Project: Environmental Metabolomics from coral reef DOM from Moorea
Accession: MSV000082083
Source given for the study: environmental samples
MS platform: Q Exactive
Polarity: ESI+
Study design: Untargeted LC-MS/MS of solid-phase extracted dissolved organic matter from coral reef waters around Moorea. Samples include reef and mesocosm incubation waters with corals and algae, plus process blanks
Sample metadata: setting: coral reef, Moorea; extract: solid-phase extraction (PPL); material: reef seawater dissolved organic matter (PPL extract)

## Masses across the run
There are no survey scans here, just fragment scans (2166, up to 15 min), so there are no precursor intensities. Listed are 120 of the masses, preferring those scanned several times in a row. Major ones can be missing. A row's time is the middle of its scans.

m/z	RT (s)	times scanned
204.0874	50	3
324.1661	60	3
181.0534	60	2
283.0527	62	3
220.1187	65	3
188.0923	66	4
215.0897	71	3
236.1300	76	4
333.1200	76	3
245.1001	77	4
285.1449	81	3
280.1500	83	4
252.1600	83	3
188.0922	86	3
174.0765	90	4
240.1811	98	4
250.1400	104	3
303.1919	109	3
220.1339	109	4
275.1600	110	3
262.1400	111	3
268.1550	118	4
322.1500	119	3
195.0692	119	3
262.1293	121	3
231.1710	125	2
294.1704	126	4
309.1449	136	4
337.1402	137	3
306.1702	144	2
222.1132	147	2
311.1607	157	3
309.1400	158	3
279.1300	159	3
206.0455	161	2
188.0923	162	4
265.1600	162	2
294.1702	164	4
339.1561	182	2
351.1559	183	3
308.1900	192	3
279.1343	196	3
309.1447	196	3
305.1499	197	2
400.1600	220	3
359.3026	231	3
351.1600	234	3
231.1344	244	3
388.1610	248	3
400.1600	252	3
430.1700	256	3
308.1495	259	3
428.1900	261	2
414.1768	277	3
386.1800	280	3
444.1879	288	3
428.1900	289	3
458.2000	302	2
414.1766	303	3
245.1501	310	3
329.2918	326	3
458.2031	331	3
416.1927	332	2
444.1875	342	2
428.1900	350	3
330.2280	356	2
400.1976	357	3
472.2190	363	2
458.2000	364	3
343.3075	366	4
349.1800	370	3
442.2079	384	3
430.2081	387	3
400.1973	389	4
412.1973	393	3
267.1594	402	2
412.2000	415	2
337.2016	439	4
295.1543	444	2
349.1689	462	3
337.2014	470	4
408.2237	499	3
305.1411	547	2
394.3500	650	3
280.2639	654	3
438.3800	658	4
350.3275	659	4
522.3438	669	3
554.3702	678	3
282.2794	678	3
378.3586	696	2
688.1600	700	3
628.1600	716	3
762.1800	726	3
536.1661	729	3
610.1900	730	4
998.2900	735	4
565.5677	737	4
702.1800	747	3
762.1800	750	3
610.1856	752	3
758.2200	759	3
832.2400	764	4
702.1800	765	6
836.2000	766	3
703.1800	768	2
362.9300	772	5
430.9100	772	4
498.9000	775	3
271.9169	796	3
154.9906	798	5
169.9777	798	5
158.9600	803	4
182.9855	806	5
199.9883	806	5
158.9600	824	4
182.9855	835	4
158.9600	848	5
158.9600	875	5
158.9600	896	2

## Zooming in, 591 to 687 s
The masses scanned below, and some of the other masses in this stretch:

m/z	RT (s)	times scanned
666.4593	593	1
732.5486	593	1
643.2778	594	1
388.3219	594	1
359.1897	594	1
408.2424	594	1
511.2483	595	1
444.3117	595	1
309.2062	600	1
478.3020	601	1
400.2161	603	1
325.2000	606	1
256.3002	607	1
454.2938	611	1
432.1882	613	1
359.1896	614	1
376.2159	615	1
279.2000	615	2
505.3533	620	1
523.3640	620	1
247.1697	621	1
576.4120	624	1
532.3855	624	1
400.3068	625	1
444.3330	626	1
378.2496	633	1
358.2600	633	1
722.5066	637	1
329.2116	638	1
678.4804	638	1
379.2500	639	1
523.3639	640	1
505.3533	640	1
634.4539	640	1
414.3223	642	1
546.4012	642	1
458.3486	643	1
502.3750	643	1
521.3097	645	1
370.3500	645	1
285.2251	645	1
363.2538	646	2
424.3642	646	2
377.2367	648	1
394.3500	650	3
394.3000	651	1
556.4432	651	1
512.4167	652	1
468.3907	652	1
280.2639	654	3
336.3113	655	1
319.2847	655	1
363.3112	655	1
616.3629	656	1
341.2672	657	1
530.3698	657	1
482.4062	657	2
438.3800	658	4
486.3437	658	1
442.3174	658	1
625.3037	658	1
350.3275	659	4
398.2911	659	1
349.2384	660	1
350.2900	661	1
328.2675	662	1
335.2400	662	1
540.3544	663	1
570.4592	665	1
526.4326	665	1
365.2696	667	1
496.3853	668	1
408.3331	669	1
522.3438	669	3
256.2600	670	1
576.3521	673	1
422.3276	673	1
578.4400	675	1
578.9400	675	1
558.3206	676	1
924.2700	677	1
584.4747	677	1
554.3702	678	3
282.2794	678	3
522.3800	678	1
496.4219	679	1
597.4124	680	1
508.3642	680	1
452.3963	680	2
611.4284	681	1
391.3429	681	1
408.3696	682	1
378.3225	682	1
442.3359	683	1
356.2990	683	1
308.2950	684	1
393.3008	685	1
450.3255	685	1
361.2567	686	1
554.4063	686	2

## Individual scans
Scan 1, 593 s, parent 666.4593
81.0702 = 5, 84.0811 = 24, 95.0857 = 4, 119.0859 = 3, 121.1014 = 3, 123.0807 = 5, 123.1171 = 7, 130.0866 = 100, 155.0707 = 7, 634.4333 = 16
Ion formula probably C37H64NO9+. Estimated probability 0.82.
Peaks:
- 634.4333 = C36H60NO8+ (CH4O lost)
- 155.0707 = C8H11O3+
- 130.0866 = C6H12NO2+
- 123.1171 = C9H15+
- 123.0807 = C8H11O+
- 84.0811 = C5H10N+
- 81.0702 = C6H9+

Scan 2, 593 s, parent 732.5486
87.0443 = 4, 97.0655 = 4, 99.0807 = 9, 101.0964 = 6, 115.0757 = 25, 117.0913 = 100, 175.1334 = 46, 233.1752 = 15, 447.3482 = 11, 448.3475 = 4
Likely PPG (12), CC(O)COC(C)COC(C)COC(C)COC(C)COC(C)COC(C)COC(C)COC(C)COC(C)COC(C)COC(C)CO (C36H74O13, [M+NH4]+). Estimated probability 0.89.
Peaks:
- 233.1752 = C12H25O4+
- 175.1334 = C9H19O3+
- 117.0913 = C6H13O2+
- 115.0757 = C6H11O2+
- 101.0964 = C6H13O+
- 99.0807 = C6H11O+
- 97.0655 = C6H9O+
- 87.0443 = C4H7O2+
Structure candidates for C36H74O13 [M+NH4]+, most likely first:
- PPG (12), CC(O)COC(C)COC(C)COC(C)COC(C)COC(C)COC(C)COC(C)COC(C)COC(C)COC(C)COC(C)CO (0.89)
- something else (0.11)

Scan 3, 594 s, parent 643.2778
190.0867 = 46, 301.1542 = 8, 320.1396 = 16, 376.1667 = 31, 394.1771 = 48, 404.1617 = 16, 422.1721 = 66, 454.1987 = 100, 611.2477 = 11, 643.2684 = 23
Ion C35H39N4O8+, likely [M+H]+ of C35H38N4O8; structure open. Estimated probability 0.82. Likely class: Tetrapyrroles and derivatives.
Peaks:
- 454.1987 = C24H28N3O6+
- 422.1721 = C23H24N3O5+
- 404.1617 = C23H22N3O4+
- 394.1771 = C22H24N3O4+
- 376.1667 = C22H22N3O3+
- 320.1396 = C19H18N3O2+
- 301.1542 = C17H21N2O3+
- 190.0867 = C11H12NO2+

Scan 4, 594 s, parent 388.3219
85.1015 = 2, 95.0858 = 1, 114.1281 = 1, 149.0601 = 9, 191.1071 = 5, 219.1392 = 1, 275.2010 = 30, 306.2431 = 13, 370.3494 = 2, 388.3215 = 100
Composition C25H42NO2+; not identified further. Estimated probability 0.99.
Peaks:
- 388.3215 = precursor
- 306.2431 = C19H32NO2+ (C6H10 lost)
- 275.2010 = C18H27O2+
- 219.1392 = C14H19O2+
- 191.1071 = C12H15O2+
- 149.0601 = C9H9O2+
- 114.1281 = C7H16N+
- 95.0858 = C7H11+
- 85.1015 = C6H13+

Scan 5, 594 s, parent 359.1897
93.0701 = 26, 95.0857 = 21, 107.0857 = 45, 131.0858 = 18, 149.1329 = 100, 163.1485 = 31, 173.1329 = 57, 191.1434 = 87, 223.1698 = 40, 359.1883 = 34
Ranked ion formulas (unconfirmed): C18H31O5S+, score 0.34. Fragments with one fitting formula: 173.1329 C13H17+, 163.1485 C12H19+, 149.1329 C11H17+, 131.0858 C10H11+, 107.0857 C8H11+, 95.0857 C7H11+, 93.0701 C7H9+.

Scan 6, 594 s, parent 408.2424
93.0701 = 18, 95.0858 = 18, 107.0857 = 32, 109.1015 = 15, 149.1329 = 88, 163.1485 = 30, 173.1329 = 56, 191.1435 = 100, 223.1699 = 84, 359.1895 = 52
Ranked ion formulas (unconfirmed): C19H38NO6S+, score 0.85. Under C19H38NO6S+: fragment formulas: 359.1895 C18H31O5S+, 223.1699 C14H23O2+, 191.1435 C13H19O+, 173.1329 C13H17+, 163.1485 C12H19+, 149.1329 C11H17+, 109.1015 C8H13+, 107.0857 C8H11+, 95.0858 C7H11+, 93.0701 C7H9+.

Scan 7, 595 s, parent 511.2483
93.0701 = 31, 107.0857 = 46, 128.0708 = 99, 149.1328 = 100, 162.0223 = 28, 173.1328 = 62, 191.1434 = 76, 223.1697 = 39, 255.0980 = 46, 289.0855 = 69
Ranked ion formulas (unconfirmed): C25H39N2O7S+, score 0.66. Under C25H39N2O7S+: assigned product ions: 289.0855 C11H17N2O5S+, 255.0980 C11H15N2O5+, 223.1697 C14H23O2+, 191.1434 C13H19O+, 173.1328 C13H17+, 162.0223 C5H8NO3S+, 149.1328 C11H17+, 128.0708 C6H10NO2+, 107.0857 C8H11+, 93.0701 C7H9+.

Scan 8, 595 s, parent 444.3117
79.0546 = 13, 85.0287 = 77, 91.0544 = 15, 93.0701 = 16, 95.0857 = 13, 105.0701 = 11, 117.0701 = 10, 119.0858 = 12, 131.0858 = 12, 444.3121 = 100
Composition C27H42NO4+; not identified further. Estimated probability 1.00.
Peaks:
- 444.3121 = precursor
- 131.0858 = C10H11+
- 119.0858 = C9H11+
- 117.0701 = C9H9+
- 105.0701 = C8H9+
- 95.0857 = C7H11+
- 93.0701 = C7H9+
- 91.0544 = C7H7+
- 85.0287 = C4H5O2+
- 79.0546 = C6H7+

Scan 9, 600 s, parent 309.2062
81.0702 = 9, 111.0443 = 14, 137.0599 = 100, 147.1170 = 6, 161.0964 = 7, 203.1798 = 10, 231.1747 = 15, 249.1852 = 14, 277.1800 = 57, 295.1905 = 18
Ion C18H29O4+, likely [M+H]+ of C18H28O4; structure open. Estimated probability 0.80.
Peaks:
- 295.1905 = C17H27O4+ (CH2 lost)
- 277.1800 = C17H25O3+ (CH4O lost)
- 249.1852 = C16H25O2+ (C2H4O2 lost)
- 231.1747 = C16H23O+ (C2H6O3 lost)
- 203.1798 = C15H23+
- 161.0964 = C11H13O+
- 147.1170 = C11H15+
- 137.0599 = C8H9O2+
- 111.0443 = C6H7O2+
- 81.0702 = C6H9+

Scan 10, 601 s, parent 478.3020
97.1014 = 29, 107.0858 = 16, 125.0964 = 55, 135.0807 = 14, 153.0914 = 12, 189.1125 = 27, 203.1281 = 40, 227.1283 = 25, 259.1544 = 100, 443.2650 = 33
Ion formula probably C23H44NO9+.
Peaks:
- 443.2650 = C23H39O8+ (H2O + NH3 lost)
- 259.1544 = C13H23O5+
- 227.1283 = C12H19O4+
- 203.1281 = C10H19O4+
- 189.1125 = C9H17O4+
- 153.0914 = C9H13O2+
- 135.0807 = C9H11O+
- 125.0964 = C8H13O+
- 107.0858 = C8H11+
- 97.1014 = C7H13+

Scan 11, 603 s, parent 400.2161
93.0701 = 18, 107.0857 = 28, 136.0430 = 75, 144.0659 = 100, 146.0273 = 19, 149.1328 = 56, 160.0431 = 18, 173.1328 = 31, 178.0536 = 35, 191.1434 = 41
Ion formula probably C20H34NO5S+. Estimated probability 0.71.
Peaks:
- 191.1434 = C13H19O+
- 178.0536 = C6H12NO3S+
- 173.1328 = C13H17+
- 160.0431 = C6H10NO2S+
- 149.1328 = C11H17+
- 146.0273 = C5H8NO2S+
- 144.0659 = C6H10NO3+
- 136.0430 = C4H10NO2S+
- 107.0857 = C8H11+
- 93.0701 = C7H9+

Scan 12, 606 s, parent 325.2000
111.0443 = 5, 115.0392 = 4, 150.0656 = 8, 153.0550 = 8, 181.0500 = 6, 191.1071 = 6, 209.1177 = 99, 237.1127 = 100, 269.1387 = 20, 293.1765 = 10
Ion C18H29O5+, likely [M+H]+ of C18H28O5; structure open. Estimated probability 0.82.
Peaks:
- 269.1387 = C14H21O5+ (C4H8 lost)
- 237.1127 = C13H17O4+ (C5H12O lost)
- 209.1177 = C12H17O3+
- 191.1071 = C12H15O2+
- 181.0500 = C9H9O4+
- 153.0550 = C8H9O3+
- 111.0443 = C6H7O2+

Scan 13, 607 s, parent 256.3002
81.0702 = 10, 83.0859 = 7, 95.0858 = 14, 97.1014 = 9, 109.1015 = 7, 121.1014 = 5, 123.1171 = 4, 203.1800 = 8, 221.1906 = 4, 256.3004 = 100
Ion formula probably C17H38N+. The call may need more than this one scan.

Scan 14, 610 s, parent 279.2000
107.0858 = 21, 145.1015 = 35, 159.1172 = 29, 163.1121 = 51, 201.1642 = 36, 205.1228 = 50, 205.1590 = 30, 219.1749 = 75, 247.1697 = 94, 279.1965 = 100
Not annotated.

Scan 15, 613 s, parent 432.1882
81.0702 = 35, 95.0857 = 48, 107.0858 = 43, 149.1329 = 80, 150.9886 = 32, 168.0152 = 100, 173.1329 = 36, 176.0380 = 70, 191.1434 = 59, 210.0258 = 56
Ranked ion formulas (unconfirmed): C20H34NO5S2+, score 0.25. Fragments with one fitting formula: 173.1329 C13H17+, 149.1329 C11H17+, 107.0858 C8H11+, 95.0857 C7H11+, 81.0702 C6H9+.

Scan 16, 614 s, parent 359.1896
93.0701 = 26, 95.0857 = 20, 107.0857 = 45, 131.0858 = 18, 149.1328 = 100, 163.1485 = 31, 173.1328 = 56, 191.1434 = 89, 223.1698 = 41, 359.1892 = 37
Ion formula probably C18H31O5S+. Another ion of the same compound would help confirm this. Estimated probability 0.68.
Peaks:
- 359.1892 = precursor
- 223.1698 = C14H23O2+
- 191.1434 = C13H19O+
- 173.1328 = C13H17+
- 163.1485 = C12H19+
- 149.1328 = C11H17+
- 131.0858 = C10H11+
- 107.0857 = C8H11+
- 95.0857 = C7H11+
- 93.0701 = C7H9+

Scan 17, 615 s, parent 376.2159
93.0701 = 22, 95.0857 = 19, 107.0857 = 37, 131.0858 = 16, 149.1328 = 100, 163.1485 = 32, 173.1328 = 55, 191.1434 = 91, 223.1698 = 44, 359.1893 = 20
Ion formula probably C18H34NO5S+. Estimated probability 0.72.
Peaks:
- 359.1893 = C18H31O5S+ (NH3 lost)
- 223.1698 = C14H23O2+
- 191.1434 = C13H19O+
- 173.1328 = C13H17+
- 163.1485 = C12H19+
- 149.1328 = C11H17+
- 131.0858 = C10H11+
- 107.0857 = C8H11+
- 95.0857 = C7H11+
- 93.0701 = C7H9+

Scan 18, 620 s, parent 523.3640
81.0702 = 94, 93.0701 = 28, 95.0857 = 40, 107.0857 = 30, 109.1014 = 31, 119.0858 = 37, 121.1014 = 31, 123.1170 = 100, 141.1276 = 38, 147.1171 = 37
Ion C30H51O7+, likely [M+H]+ of C30H50O7; structure open. Estimated probability 0.72.
Peaks:
- 147.1171 = C11H15+
- 141.1276 = C9H17O+
- 123.1170 = C9H15+
- 121.1014 = C9H13+
- 119.0858 = C9H11+
- 109.1014 = C8H13+
- 107.0857 = C8H11+
- 95.0857 = C7H11+
- 93.0701 = C7H9+
- 81.0702 = C6H9+

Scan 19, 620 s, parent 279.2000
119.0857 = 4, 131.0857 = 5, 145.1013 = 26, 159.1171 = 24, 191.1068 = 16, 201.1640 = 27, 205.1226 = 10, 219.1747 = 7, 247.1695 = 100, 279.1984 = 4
Not annotated.

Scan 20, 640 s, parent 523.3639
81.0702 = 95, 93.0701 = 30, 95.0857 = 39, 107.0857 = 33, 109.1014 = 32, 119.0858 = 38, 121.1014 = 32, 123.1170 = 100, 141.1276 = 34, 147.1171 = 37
Ion formula probably C30H51O7+. Estimated probability 0.88.
Peaks:
- 147.1171 = C11H15+
- 141.1276 = C9H17O+
- 123.1170 = C9H15+
- 121.1014 = C9H13+
- 119.0858 = C9H11+
- 109.1014 = C8H13+
- 107.0857 = C8H11+
- 95.0857 = C7H11+
- 93.0701 = C7H9+
- 81.0702 = C6H9+

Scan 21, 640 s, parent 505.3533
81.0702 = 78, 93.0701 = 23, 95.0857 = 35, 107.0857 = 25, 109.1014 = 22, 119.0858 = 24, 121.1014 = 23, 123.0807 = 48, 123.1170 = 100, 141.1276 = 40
Composition C30H49O6+; not identified further. Estimated probability 1.00.
Peaks:
- 141.1276 = C9H17O+
- 123.1170 = C9H15+
- 123.0807 = C8H11O+
- 121.1014 = C9H13+
- 119.0858 = C9H11+
- 109.1014 = C8H13+
- 107.0857 = C8H11+
- 95.0857 = C7H11+
- 93.0701 = C7H9+
- 81.0702 = C6H9+

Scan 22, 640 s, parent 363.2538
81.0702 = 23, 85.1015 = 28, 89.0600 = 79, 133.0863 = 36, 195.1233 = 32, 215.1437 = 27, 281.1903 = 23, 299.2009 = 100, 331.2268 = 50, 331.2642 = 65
Ion C22H35O4+, likely [M+H]+ of C22H34O4; structure open. Estimated probability 0.84.
Peaks:
- 331.2268 = C21H31O3+ (CH4O lost)
- 299.2009 = C20H27O2+
- 281.1903 = C20H25O+
- 215.1437 = C15H19O+
- 85.1015 = C6H13+
- 81.0702 = C6H9+

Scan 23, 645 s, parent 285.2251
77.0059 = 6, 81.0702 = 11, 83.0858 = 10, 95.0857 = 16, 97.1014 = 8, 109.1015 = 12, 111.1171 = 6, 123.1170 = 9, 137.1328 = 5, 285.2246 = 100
Ion C17H33OS+, likely [M+H]+ of C17H32OS; structure open. Estimated probability 0.91.
Peaks:
- 285.2246 = precursor
- 137.1328 = C10H17+
- 123.1170 = C9H15+
- 111.1171 = C8H15+
- 109.1015 = C8H13+
- 97.1014 = C7H13+
- 95.0857 = C7H11+
- 83.0858 = C6H11+
- 81.0702 = C6H9+
- 77.0059 = C2H5OS+

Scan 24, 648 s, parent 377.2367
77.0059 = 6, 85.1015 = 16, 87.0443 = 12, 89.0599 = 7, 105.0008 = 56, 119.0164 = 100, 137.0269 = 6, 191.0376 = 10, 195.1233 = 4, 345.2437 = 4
Ion C19H37O5S+, likely [M+H]+ of C19H36O5S; structure open. Estimated probability 0.91.
Peaks:
- 191.0376 = C7H11O4S+
- 137.0269 = C4H9O3S+
- 119.0164 = C4H7O2S+
- 105.0008 = C3H5O2S+
- 87.0443 = C4H7O2+
- 85.1015 = C6H13+
- 77.0059 = C2H5OS+

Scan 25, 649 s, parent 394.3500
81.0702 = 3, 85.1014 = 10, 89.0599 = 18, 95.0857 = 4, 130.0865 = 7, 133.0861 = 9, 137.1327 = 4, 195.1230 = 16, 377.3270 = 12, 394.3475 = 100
Fragments with one fitting formula: 137.1327 C10H17+, 133.0861 C6H13O3+, 130.0865 C6H12NO2+, 95.0857 C7H11+, 89.0599 C4H9O2+, 85.1014 C6H13+, 81.0702 C6H9+. Possible markers: 133.0861 (polyethylene glycol unit), 89.0599 (polyethylene glycol unit).

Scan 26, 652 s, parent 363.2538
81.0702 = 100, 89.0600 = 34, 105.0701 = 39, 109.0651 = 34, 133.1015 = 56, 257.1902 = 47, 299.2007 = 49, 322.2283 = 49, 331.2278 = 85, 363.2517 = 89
Composition C22H35O4+; not identified further. Estimated probability 1.00.
Peaks:
- 363.2517 = precursor
- 331.2278 = C21H31O3+ (CH4O lost)
- 299.2007 = C20H27O2+
- 257.1902 = C18H25O+
- 133.1015 = C10H13+
- 109.0651 = C7H9O+
- 105.0701 = C8H9+
- 81.0702 = C6H9+

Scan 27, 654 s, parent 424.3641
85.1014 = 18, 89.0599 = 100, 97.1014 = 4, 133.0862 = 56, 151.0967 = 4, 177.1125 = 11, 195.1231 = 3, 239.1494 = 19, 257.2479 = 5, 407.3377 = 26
[M+NH4]+ of C22H46O6; probably Laureth-5, CCCCCCCCCCCCOCCOCCOCCOCCOCCO or a near isomer. Estimated probability 0.82. Likely class: Organooxygen compounds.
Peaks:
- 407.3377 = C22H47O6+ (NH3 lost)
- 239.1494 = C10H23O6+
- 151.0967 = C6H15O4+
- 85.1014 = C6H13+

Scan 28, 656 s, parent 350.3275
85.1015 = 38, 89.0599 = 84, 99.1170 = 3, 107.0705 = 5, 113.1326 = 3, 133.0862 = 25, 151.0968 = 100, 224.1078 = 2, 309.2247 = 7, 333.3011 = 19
[M+NH4]+ of C19H40O4; a weak lead is 2-[2-(2-tridecoxyethoxy)ethoxy]ethanol, CCCCCCCCCCCCCOCCOCCOCCO or something close to it. Estimated probability 0.57. Likely class: Organooxygen compounds.
Peaks:
- 333.3011 = C19H41O4+ (NH3 lost)
- 151.0968 = C6H15O4+
- 107.0705 = C4H11O3+
- 85.1015 = C6H13+

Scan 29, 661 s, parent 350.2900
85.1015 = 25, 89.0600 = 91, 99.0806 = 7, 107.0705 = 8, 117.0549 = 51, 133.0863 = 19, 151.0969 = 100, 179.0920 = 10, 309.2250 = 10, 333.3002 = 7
Ion C18H40NO5+, likely [M+NH4]+ of C18H36O5; structure open. Estimated probability 0.96.
Peaks:
- 179.0920 = C7H15O5+
- 151.0969 = C6H15O4+
- 117.0549 = C5H9O3+
- 107.0705 = C4H11O3+
- 99.0806 = C6H11O+
- 85.1015 = C6H13+
Structure candidates for C18H36O5 [M+NH4]+, most likely first:
- CCCCCCCCCCCOCCOCCOCC(=O)OC (in silico) (0.08)
- CCCCCCCCCCCOCCOCCOCCOC=O (in silico) (0.04)
- something else (0.88)

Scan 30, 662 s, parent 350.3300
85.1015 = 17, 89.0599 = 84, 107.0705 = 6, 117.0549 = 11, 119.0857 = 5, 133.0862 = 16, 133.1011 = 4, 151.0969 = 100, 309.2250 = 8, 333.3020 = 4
Fragments with one fitting formula: 133.0862 C6H13O3+, 117.0549 C5H9O3+, 107.0705 C4H11O3+, 89.0599 C4H9O2+, 85.1015 C6H13+. Possible markers: 133.0862 (polyethylene glycol unit), 89.0599 (polyethylene glycol unit).

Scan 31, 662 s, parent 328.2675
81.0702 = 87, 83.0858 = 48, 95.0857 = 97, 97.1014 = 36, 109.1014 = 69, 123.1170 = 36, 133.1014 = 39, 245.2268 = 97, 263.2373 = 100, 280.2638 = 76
Ion formula probably C19H38NOS+. Another ion of the same compound would help confirm this. Estimated probability 0.63.
Peaks:
- 280.2638 = C18H34NO+ (CH4S lost)
- 263.2373 = C18H31O+
- 245.2268 = C18H29+
- 133.1014 = C10H13+
- 123.1170 = C9H15+
- 109.1014 = C8H13+
- 97.1014 = C7H13+
- 95.0857 = C7H11+
- 83.0858 = C6H11+
- 81.0702 = C6H9+

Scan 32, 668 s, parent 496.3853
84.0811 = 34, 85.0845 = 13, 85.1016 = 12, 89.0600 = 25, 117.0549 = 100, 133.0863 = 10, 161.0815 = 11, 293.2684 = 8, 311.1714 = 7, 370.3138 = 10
Composition C25H54NO8+; not identified further. Estimated probability 1.00. Likely class: Carboxylic acids and derivatives.
Peaks:
- 311.1714 = C13H27O8+
- 161.0815 = C7H13O4+
- 133.0863 = C6H13O3+
- 117.0549 = C5H9O3+
- 89.0600 = C4H9O2+
- 85.1016 = C6H13+

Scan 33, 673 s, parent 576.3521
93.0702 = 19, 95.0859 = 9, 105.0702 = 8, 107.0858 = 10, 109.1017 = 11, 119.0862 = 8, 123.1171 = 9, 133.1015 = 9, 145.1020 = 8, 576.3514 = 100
Ion C30H51NNaO8+, likely [M+Na]+ of C30H51NO8; structure open. Another ion of the same compound would help confirm this. Estimated probability 0.83.
Peaks:
- 576.3514 = precursor
- 145.1020 = C11H13+
- 133.1015 = C10H13+
- 123.1171 = C9H15+
- 119.0862 = C9H11+
- 109.1017 = C8H13+
- 107.0858 = C8H11+
- 105.0702 = C8H9+
- 95.0859 = C7H11+
- 93.0702 = C7H9+

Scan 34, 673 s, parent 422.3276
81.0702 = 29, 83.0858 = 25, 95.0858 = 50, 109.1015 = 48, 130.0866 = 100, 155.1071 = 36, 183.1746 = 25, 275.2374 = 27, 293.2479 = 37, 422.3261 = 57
Composition C25H44NO4+; not identified further. Estimated probability 0.96.
Peaks:
- 422.3261 = precursor
- 293.2479 = C19H33O2+
- 275.2374 = C19H31O+
- 183.1746 = C12H23O+
- 155.1071 = C9H15O2+
- 130.0866 = C6H12NO2+
- 109.1015 = C8H13+
- 95.0858 = C7H11+
- 83.0858 = C6H11+
- 81.0702 = C6H9+

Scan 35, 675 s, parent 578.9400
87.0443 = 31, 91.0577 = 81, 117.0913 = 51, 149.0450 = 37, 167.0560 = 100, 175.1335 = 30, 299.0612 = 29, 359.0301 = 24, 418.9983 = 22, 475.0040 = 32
Fragments with one fitting formula: 149.0450 C5H9O5+, 117.0913 C6H13O2+, 87.0443 C4H7O2+.

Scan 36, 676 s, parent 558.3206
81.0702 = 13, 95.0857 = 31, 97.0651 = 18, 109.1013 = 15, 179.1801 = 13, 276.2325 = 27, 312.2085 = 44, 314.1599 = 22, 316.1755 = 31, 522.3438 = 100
Losses from the precursor: HCl to 522.3438. Fragments with one fitting formula: 109.1013 C8H13+, 97.0651 C6H9O+, 95.0857 C7H11+, 81.0702 C6H9+.

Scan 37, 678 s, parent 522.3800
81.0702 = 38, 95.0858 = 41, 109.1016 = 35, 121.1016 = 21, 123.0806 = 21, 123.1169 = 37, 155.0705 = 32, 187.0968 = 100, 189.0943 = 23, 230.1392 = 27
Ion formula probably C30H52NO6+. Estimated probability 0.85.
Peaks:
- 230.1392 = C11H20NO4+
- 187.0968 = C9H15O4+
- 155.0705 = C8H11O3+
- 123.1169 = C9H15+
- 123.0806 = C8H11O+
- 121.1016 = C9H13+
- 109.1016 = C8H13+
- 95.0858 = C7H11+
- 81.0702 = C6H9+

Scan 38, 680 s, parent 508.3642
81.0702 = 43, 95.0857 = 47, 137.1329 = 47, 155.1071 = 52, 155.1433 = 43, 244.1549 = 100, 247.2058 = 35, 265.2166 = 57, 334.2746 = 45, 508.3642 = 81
Composition C29H50NO6+; not identified further. Estimated probability 0.90.
Peaks:
- 508.3642 = precursor
- 334.2746 = C21H36NO2+
- 265.2166 = C17H29O2+
- 247.2058 = C17H27O+
- 244.1549 = C12H22NO4+
- 155.1433 = C10H19O+
- 155.1071 = C9H15O2+
- 137.1329 = C10H17+
- 95.0857 = C7H11+
- 81.0702 = C6H9+

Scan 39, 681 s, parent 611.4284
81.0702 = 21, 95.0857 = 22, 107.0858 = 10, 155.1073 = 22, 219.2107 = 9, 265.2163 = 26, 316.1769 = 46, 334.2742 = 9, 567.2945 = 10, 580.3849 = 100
Ion formula probably C33H59N2O8+. Estimated probability 0.52.
Peaks:
- 580.3849 = C32H54NO8+ (CH5N lost)
- 334.2742 = C21H36NO2+
- 316.1769 = C15H26NO6+
- 265.2163 = C17H29O2+
- 219.2107 = C16H27+
- 155.1073 = C9H15O2+
- 107.0858 = C8H11+
- 95.0857 = C7H11+
- 81.0702 = C6H9+
Structure candidates for C33H55NO8 [M+NH4]+, most likely first:
- Discodermolide, C=CC=CC(C)C(OC(N)=O)C(C)C(O)C(C)CC(C)=CC(C)C(O)C(C)C=CC(O)CC1OC(=O)C(C)C(O)C1C (0.50)
- something else (0.50)

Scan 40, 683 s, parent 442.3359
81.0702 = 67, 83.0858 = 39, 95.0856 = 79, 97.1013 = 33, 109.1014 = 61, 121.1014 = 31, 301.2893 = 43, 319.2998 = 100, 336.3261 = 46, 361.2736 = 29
Formula only (level 4): C25H47NO3S, [M+H]+.
Peaks:
- 336.3261 = C22H42NO+
- 319.2998 = C22H39O+
- 301.2893 = C22H37+
- 121.1014 = C9H13+
- 109.1014 = C8H13+
- 97.1013 = C7H13+
- 95.0856 = C7H11+
- 83.0858 = C6H11+
- 81.0702 = C6H9+

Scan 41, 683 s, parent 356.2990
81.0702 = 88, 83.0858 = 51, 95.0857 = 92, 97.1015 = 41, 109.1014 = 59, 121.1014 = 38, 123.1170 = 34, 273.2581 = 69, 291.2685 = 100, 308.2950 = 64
C21H42NOS+ fits the precursor's mass; [M+H]+ of C21H41NOS. Structure not assigned.
Peaks:
- 308.2950 = C20H38NO+ (CH4S lost)
- 291.2685 = C20H35O+
- 273.2581 = C20H33+
- 123.1170 = C9H15+
- 121.1014 = C9H13+
- 109.1014 = C8H13+
- 97.1015 = C7H13+
- 95.0857 = C7H11+
- 83.0858 = C6H11+
- 81.0702 = C6H9+

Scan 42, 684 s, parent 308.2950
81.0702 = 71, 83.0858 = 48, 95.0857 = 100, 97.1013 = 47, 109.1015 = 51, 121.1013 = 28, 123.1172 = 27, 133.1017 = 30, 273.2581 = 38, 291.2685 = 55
Composition C20H38NO+; not identified further. Estimated probability 1.00.
Peaks:
- 291.2685 = C20H35O+ (NH3 lost)
- 273.2581 = C20H33+ (H2O + NH3 lost)
- 133.1017 = C10H13+
- 123.1172 = C9H15+
- 121.1013 = C9H13+
- 109.1015 = C8H13+
- 97.1013 = C7H13+
- 95.0857 = C7H11+
- 83.0858 = C6H11+
- 81.0702 = C6H9+

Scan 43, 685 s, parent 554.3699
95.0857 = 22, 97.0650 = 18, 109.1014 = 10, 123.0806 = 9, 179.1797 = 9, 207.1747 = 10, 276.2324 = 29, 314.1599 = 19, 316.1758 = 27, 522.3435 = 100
Ion C30H52NO8+, likely [M+H]+ of C30H51NO8; structure open. Estimated probability 0.90. Likely class: Peptidomimetics.
Peaks:
- 522.3435 = C29H48NO7+ (CH4O lost)
- 316.1758 = C15H26NO6+
- 314.1599 = C15H24NO6+
- 276.2324 = C18H30NO+
- 207.1747 = C14H23O+
- 179.1797 = C13H23+
- 123.0806 = C8H11O+
- 109.1014 = C8H13+
- 97.0650 = C6H9O+
- 95.0857 = C7H11+

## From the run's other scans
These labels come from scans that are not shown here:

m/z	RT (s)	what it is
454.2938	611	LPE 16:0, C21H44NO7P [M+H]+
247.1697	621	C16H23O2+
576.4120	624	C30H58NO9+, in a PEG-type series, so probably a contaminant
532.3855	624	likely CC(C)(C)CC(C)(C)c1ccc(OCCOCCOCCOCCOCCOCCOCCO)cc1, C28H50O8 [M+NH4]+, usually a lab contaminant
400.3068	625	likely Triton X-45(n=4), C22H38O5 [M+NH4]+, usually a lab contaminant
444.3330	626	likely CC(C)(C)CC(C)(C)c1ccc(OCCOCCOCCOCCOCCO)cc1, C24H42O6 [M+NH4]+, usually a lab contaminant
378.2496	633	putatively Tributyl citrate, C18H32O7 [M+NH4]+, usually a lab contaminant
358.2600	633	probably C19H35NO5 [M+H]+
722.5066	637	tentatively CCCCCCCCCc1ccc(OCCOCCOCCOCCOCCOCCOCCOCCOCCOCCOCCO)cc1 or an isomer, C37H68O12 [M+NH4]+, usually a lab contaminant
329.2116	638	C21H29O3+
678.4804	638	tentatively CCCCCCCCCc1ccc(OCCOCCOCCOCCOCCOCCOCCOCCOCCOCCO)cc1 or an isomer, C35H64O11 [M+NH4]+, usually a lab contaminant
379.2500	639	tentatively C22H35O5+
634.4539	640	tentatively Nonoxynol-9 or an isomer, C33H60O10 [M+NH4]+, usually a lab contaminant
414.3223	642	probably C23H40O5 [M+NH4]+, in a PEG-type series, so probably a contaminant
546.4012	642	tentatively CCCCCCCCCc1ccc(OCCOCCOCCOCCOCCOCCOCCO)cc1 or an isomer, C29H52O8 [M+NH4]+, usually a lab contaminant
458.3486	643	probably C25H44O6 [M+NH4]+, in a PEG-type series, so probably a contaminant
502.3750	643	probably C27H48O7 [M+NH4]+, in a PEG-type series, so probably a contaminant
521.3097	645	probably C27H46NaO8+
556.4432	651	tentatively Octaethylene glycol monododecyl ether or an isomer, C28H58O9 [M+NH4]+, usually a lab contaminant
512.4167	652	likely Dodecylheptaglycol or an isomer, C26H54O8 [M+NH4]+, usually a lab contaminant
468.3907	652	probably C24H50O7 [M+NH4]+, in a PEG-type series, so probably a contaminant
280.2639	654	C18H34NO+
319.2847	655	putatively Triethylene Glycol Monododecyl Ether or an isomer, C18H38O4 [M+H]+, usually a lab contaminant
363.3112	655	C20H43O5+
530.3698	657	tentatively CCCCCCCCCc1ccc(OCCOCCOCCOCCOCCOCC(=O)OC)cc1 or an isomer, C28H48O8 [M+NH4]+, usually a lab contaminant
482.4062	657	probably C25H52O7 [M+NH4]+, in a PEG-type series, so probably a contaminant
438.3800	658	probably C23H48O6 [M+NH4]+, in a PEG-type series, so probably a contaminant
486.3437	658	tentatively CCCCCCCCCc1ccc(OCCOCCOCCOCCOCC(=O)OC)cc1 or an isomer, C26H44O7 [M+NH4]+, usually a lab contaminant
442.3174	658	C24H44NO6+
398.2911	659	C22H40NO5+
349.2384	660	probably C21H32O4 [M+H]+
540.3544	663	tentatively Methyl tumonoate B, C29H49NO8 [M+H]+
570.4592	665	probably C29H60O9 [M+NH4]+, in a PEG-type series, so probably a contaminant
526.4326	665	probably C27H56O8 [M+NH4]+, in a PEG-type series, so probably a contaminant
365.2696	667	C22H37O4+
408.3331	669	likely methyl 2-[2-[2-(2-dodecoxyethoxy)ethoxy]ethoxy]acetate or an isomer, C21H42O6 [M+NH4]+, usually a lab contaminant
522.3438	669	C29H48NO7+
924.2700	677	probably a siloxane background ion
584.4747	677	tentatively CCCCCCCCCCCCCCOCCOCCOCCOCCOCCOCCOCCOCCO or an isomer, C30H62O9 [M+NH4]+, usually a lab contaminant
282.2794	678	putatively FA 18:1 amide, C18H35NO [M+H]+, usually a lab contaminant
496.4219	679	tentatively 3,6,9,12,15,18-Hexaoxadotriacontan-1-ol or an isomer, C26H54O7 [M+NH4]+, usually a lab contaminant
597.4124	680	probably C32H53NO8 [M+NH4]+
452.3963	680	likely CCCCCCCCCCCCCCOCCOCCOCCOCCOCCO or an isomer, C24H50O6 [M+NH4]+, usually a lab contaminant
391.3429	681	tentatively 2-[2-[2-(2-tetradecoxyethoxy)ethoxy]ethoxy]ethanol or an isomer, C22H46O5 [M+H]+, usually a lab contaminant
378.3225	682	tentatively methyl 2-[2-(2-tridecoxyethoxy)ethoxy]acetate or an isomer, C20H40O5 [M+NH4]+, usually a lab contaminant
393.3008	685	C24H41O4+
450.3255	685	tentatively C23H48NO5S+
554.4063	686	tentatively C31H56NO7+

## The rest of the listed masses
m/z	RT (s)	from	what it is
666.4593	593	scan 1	tentatively C37H64NO9+
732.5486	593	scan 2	likely PPG (12), C36H74O13 [M+NH4]+, usually a lab contaminant
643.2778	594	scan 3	probably C35H38N4O8 [M+H]+
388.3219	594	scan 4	C25H42NO2+
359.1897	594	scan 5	unknown
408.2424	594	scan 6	unknown
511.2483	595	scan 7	unknown
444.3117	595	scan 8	C27H42NO4+
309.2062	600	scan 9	probably C18H28O4 [M+H]+
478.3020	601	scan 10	tentatively C23H44NO9+
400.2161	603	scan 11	tentatively C20H34NO5S+
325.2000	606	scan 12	probably C18H28O5 [M+H]+
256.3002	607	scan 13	tentatively C17H38N+
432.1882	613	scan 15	unknown
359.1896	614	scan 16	tentatively C18H31O5S+
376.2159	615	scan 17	tentatively C18H34NO5S+
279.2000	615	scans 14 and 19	unknown
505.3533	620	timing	probably [M+H-H2O]+ of the molecule that gives 523.3640 (C30H50O7)
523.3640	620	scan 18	probably C30H50O7 [M+H]+
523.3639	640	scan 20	tentatively C30H51O7+
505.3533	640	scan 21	C30H49O6+
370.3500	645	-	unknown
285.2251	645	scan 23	probably C17H32OS [M+H]+
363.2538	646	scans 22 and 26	probably C22H34O4 [M+H]+
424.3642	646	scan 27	likely Laureth-5 or an isomer, C22H46O6 [M+NH4]+, usually a lab contaminant
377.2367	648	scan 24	probably C19H36O5S [M+H]+
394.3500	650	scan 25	unknown
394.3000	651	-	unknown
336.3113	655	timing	probably [M+NH4]+ of the molecule that gives 319.2847 (putatively Triethylene Glycol Monododecyl Ether or an isomer), usually a lab contaminant
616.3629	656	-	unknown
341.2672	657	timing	probably [M+Na]+ of the molecule that gives 319.2847 (putatively Triethylene Glycol Monododecyl Ether or an isomer), usually a lab contaminant
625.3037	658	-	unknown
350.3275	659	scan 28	tentatively 2-[2-(2-tridecoxyethoxy)ethoxy]ethanol or an isomer, C19H40O4 [M+NH4]+, usually a lab contaminant
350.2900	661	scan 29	probably C18H36O5 [M+NH4]+
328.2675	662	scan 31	tentatively C19H38NOS+
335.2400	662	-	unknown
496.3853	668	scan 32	C25H54NO8+
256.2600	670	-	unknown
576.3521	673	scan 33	probably C30H51NO8 [M+Na]+
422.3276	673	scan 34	C25H44NO4+
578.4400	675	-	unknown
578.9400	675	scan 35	unknown
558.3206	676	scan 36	unknown
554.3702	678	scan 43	probably C30H51NO8 [M+H]+
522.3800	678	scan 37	tentatively C30H52NO6+
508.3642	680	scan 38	C29H50NO6+
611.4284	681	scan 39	tentatively C33H59N2O8+
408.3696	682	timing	probably [M+NH4]+ of the molecule that gives 391.3429 (C22H46O5), usually a lab contaminant
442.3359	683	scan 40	probably C25H47NO3S [M+H]+
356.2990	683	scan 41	probably C21H41NOS [M+H]+
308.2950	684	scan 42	C20H38NO+
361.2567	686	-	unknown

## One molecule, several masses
- At 620 s, 2 masses probably come from one molecule, C30H50O7: 523.3640 [M+H]+ and 505.3533 [M+H-H2O]+.
- At 655 s, 3 masses probably come from one molecule, putatively Triethylene Glycol Monododecyl Ether or an isomer (C18H38O4), usually a lab contaminant: 319.2847 [M+H]+, 341.2672 [M+Na]+ and 336.3113 [M+NH4]+.
- At 681 s, 2 masses probably come from one molecule, tentatively 2-[2-[2-(2-tetradecoxyethoxy)ethoxy]ethoxy]ethanol or an isomer (C22H46O5), usually a lab contaminant: 391.3429 [M+H]+ and 408.3696 [M+NH4]+.